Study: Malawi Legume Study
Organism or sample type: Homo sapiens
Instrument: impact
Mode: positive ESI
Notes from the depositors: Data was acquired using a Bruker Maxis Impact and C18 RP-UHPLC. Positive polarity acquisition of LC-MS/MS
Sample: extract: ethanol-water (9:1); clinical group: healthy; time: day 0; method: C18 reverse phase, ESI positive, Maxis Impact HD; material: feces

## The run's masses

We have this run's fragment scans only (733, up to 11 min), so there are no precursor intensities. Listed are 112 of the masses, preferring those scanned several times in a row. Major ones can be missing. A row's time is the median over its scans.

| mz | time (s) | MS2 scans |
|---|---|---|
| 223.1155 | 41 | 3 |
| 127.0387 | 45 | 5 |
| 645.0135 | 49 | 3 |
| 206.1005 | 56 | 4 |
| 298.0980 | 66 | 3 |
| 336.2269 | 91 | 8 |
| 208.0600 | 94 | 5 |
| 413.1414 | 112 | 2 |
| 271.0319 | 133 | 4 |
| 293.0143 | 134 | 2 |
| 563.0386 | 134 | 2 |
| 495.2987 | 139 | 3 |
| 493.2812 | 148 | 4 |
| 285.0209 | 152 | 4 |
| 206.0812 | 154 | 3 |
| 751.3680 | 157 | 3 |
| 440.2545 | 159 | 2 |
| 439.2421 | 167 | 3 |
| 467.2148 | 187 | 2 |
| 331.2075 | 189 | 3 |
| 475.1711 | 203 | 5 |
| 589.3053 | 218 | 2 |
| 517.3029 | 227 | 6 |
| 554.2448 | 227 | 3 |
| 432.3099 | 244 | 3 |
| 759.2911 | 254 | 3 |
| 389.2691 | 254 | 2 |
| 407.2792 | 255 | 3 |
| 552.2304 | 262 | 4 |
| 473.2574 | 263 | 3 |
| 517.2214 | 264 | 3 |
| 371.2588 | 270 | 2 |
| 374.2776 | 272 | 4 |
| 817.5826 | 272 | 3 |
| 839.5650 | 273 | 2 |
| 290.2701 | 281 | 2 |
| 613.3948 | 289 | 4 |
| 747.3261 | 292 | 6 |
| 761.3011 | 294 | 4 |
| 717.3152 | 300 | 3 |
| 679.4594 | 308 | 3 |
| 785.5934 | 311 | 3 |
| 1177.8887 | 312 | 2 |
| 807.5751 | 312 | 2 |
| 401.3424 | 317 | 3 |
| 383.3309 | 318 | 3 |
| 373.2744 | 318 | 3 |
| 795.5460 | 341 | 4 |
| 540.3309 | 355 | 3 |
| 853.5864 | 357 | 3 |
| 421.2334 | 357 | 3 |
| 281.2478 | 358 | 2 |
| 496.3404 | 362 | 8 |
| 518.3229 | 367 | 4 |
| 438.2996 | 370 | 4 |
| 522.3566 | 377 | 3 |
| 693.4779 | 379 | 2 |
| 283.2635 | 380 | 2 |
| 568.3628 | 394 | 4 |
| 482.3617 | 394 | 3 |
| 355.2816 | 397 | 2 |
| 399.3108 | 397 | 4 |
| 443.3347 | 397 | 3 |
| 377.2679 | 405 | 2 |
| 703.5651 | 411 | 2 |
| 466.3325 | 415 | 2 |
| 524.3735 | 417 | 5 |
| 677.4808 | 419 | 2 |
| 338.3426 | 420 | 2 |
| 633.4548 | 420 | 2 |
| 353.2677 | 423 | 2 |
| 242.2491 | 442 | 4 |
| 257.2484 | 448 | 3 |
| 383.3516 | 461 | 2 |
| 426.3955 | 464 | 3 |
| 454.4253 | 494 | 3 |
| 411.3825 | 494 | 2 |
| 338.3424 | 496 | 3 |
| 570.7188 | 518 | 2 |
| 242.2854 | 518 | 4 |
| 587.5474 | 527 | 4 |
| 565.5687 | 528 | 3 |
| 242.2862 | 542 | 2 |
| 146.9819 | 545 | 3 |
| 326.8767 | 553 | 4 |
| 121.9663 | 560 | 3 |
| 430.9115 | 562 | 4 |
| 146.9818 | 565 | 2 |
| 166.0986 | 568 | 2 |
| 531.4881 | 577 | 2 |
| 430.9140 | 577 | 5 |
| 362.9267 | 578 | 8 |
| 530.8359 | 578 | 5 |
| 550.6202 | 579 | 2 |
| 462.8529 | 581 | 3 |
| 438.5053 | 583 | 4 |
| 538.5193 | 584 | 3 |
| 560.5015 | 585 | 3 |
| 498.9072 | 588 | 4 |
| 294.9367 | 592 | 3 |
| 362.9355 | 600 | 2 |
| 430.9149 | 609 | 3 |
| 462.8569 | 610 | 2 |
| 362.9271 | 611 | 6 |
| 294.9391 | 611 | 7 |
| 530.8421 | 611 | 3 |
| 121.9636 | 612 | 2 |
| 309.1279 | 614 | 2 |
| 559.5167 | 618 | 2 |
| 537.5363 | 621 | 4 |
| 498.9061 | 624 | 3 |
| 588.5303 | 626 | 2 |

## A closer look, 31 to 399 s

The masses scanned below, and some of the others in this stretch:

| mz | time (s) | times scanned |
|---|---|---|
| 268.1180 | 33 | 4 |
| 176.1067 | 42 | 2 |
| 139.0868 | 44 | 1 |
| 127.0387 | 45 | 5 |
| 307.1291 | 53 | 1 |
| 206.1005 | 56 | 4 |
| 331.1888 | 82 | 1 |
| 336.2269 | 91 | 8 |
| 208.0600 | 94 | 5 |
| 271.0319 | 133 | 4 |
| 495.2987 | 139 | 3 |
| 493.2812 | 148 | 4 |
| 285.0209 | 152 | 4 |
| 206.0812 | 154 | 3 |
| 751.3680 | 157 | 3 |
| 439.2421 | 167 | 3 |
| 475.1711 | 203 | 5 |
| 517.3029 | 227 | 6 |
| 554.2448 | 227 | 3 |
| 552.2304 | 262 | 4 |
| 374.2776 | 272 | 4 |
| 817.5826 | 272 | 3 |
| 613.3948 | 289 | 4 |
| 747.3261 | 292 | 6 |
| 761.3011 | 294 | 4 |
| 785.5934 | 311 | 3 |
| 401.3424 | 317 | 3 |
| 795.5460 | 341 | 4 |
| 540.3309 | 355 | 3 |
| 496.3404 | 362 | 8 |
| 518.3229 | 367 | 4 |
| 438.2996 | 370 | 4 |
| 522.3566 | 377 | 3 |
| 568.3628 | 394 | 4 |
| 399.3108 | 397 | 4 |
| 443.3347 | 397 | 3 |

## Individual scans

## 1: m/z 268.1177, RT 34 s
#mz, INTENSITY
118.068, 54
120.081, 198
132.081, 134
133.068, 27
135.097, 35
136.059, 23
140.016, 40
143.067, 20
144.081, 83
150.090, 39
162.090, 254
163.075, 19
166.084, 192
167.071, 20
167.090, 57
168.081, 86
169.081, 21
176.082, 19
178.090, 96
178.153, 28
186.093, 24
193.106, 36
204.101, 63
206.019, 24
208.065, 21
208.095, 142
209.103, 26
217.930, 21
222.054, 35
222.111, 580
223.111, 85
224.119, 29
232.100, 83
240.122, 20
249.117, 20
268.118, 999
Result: Best ion formula, uncertain: C13H18NO5+.
Peak assignments:
120.081 = C8H10N+ loss of C5H8O5
132.081 = C9H10N+ loss of C4H8O5
144.081 = C10H10N+ loss of C3H8O5
150.090 = C9H12NO+ loss of C4H6O4
162.090 = C10H12NO+ loss of C3H6O4
168.081 = C12H10N+
204.101 = C12H14NO2+ loss of CH2O2 + H2O
222.111 = C12H16NO3+ loss of CH2O2
268.118 = C13H18NO5+ precursor

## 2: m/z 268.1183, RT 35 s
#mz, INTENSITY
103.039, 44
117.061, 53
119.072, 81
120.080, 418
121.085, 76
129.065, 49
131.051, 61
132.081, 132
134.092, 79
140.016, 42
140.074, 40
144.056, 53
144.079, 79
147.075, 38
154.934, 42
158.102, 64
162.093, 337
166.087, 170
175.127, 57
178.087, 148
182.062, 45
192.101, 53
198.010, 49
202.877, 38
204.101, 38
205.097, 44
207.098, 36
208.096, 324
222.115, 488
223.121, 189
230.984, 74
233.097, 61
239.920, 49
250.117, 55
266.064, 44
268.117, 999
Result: C13H18NO5+; most likely C13H17NO5 as [M+H]+. No structure assigned.
Peak assignments:
103.039 = C4H7O3+ loss of C9H11NO2
120.080 = C8H10N+ loss of C5H8O5
132.081 = C9H10N+ loss of C4H8O5
162.093 = C10H12NO+ loss of C3H6O4
166.087 = C9H12NO2+ loss of C4H6O3
178.087 = C10H12NO2+ loss of C3H6O3
192.101 = C11H14NO2+ loss of C2H4O3
204.101 = C12H14NO2+ loss of CH2O2 + H2O
208.096 = C11H14NO3+ loss of C2H4O2
268.117 = C13H18NO5+ precursor
Possible structures for C13H17NO5 [M+H]+ (probability):
8% O=C(O)C(O)CCNC(Cc1ccccc1)C(=O)O (in silico)
4% O=C(O)CC(O)CNC(Cc1ccccc1)C(=O)O (in silico)
88% other

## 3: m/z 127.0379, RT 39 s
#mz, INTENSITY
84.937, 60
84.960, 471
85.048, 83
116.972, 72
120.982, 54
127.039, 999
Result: Likely inorganic or metal-containing ion. A better scan would help confirm this.

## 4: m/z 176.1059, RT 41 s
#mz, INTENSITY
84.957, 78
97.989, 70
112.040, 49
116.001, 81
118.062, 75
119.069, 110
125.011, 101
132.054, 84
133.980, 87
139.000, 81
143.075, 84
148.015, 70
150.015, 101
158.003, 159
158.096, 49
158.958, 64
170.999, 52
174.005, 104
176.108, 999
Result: Best ion formula, uncertain: C11H14NO+. A better scan would help confirm this.

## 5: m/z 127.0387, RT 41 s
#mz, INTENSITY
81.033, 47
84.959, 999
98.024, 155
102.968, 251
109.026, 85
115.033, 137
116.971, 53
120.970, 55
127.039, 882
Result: Likely inorganic or metal-containing ion.

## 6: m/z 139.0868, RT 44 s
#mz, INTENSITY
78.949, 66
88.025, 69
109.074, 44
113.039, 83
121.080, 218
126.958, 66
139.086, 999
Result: C7H11N2O+; most likely C7H10N2O as [M+H]+. No structure assigned.

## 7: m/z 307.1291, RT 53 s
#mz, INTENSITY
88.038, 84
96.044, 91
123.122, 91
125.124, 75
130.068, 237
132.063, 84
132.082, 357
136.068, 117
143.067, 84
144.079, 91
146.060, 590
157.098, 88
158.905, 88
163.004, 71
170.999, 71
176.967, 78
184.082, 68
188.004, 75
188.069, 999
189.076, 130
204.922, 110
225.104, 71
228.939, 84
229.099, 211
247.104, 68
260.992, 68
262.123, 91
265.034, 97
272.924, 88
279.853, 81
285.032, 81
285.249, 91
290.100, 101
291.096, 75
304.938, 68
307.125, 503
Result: Formula candidates: C15H19N2O5+ 0.80. The first would be C15H18N2O5 as [M+H]+. Assuming C15H19N2O5+: assigned ions: 291.096 C14H15N2O5+, 229.099 C13H13N2O2+, 225.104 C14H13N2O+, 189.076 C8H13O5+, 157.098 C7H13N2O2+, 146.060 C9H8NO+, 132.082 C9H10N+, 96.044 C5H6NO+, 88.038 C3H6NO2+. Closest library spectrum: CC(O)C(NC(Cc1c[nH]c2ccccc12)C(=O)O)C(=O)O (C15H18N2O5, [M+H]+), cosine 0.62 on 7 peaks; too weak to name it.

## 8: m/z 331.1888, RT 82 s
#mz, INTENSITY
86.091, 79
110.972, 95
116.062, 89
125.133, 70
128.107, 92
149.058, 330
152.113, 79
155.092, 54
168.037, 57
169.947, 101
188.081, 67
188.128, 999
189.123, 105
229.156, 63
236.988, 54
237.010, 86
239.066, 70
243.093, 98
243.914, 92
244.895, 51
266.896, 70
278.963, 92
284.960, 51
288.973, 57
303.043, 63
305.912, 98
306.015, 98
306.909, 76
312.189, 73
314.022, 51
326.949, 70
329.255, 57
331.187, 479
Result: Best ion formula, uncertain: C18H28NaO4+. A better scan would help confirm this. Much of the strong signal is not assigned to this ion.

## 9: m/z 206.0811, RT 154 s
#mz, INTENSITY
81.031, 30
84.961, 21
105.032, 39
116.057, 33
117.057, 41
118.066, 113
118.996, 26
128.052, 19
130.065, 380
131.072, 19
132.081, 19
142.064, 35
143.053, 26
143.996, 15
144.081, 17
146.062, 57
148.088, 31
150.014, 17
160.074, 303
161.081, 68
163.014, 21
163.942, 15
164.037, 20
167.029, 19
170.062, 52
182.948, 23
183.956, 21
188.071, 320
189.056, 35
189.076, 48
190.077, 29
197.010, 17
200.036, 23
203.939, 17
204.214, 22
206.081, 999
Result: [M+H]+ of C11H11NO3; best candidate, uncertain: Indolelactic acid, O=C(O)C(O)Cc1c[nH]c2ccccc12. A better scan would help confirm this.
Peak assignments:
118.066 = C8H8N+ loss of C3H4O3
130.065 = C9H8N+ loss of C2H4O3
132.081 = C9H10N+ loss of C2H2O3
142.064 = C10H8N+ loss of CH2O2 + H2O
144.081 = C10H10N+ loss of CH2O3
188.071 = C11H10NO2+ loss of H2O
189.056 = C11H9O3+ loss of NH3
206.081 = C11H12NO3+ precursor
Possible structures for C11H11NO3 [M+H]+ (probability):
60% Indolelactic acid, O=C(O)C(O)Cc1c[nH]c2ccccc12
9% 2-hydroxy-3-(1H-indol-7-yl)propanoic acid, O=C(O)C(O)Cc1cccc2cc[nH]c12
31% other

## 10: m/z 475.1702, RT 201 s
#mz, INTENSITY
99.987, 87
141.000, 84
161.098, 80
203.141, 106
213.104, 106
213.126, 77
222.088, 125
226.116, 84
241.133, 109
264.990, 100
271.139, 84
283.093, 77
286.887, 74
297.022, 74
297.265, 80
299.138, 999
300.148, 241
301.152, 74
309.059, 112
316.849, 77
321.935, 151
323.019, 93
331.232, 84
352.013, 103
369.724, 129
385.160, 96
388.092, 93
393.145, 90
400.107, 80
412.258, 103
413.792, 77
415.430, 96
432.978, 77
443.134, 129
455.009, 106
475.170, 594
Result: Precursor loses C6H8O6 to 299.138.

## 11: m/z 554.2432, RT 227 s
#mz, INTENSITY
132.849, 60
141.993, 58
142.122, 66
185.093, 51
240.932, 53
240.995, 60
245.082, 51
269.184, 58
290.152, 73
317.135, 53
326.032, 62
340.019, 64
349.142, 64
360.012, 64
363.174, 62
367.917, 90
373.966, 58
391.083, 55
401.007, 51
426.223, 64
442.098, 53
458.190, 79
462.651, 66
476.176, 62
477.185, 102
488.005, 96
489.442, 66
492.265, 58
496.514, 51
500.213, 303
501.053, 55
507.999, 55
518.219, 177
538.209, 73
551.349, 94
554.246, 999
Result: Precursor loses 2 H2O to 518.219, 3 H2O to 500.213.

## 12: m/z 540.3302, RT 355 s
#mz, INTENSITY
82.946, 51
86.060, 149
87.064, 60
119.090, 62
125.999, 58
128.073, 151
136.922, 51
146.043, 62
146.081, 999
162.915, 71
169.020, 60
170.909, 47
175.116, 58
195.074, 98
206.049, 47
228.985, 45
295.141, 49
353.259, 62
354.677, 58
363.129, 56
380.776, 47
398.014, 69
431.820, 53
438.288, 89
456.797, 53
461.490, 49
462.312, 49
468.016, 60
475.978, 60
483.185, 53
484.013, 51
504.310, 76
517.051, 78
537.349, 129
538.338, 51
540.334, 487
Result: Small ions: 146.081 C6H12NO3+, 86.060 C4H8NO+.

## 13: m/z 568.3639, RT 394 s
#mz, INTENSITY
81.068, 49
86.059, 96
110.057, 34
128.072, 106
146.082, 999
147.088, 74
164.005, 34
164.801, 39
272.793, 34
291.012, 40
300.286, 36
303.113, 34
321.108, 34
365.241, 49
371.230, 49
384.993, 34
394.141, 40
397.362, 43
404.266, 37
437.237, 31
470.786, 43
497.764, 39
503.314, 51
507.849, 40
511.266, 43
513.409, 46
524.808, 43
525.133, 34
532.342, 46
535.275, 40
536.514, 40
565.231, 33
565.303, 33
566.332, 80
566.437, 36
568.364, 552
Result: Best ion formula, uncertain: C34H50NO6+.
Peak assignments:
86.059 = C4H8NO+
128.072 = C6H10NO2+
146.082 = C6H12NO3+
503.314 = C33H43O4+
532.342 = C34H46NO4+ loss of 2 H2O
568.364 = C34H50NO6+ precursor

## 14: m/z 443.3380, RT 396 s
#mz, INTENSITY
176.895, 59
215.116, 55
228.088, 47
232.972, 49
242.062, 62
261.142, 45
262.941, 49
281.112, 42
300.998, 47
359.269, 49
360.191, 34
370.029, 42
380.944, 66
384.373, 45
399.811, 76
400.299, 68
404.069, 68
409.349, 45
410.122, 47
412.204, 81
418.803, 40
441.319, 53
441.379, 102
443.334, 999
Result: Best ion formula, uncertain: C23H48NaO6+. This ion alone may not settle the call.

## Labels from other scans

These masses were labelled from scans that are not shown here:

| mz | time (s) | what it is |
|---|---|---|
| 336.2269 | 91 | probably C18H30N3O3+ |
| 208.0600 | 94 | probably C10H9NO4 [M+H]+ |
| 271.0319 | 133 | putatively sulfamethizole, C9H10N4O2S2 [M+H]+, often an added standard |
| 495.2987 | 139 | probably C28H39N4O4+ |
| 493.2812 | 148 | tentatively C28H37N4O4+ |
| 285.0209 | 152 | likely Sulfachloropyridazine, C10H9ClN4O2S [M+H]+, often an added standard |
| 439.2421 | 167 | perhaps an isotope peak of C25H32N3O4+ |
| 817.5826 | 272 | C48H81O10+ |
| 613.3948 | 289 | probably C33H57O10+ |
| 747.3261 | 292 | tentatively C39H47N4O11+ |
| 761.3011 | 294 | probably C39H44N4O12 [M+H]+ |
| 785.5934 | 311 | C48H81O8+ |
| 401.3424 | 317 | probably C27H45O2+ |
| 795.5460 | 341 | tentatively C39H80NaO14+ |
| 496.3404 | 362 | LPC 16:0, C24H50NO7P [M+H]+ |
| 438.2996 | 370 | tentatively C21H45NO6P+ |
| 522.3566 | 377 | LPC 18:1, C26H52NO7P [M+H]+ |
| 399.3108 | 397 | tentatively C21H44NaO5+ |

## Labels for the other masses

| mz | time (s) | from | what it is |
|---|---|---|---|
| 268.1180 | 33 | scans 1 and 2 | probably C13H17NO5 [M+H]+ |
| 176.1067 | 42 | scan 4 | tentatively C11H14NO+ |
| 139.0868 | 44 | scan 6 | probably C7H10N2O [M+H]+ |
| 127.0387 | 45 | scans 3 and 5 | probably an inorganic or metal-containing ion |
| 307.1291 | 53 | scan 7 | unlabelled |
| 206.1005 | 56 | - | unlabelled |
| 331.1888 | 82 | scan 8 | tentatively C18H28NaO4+ (the spectrum may be mixed) |
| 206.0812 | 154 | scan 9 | tentatively Indolelactic acid, C11H11NO3 [M+H]+ |
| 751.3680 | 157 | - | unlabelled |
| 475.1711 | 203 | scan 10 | unlabelled |
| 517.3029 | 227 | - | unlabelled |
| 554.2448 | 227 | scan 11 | unlabelled |
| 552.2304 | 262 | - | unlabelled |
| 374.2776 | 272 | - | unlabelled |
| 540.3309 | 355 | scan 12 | unlabelled |
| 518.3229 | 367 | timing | probably [M+Na]+ of the molecule that gives 496.3404 (LPC 16:0) |
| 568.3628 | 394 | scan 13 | tentatively C34H50NO6+ |
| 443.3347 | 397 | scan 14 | tentatively C23H48NaO6+ |

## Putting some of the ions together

- At 362 s, 2 masses probably come from one molecule, LPC 16:0 (C24H50NO7P): 496.3404 [M+H]+ and 518.3229 [M+Na]+.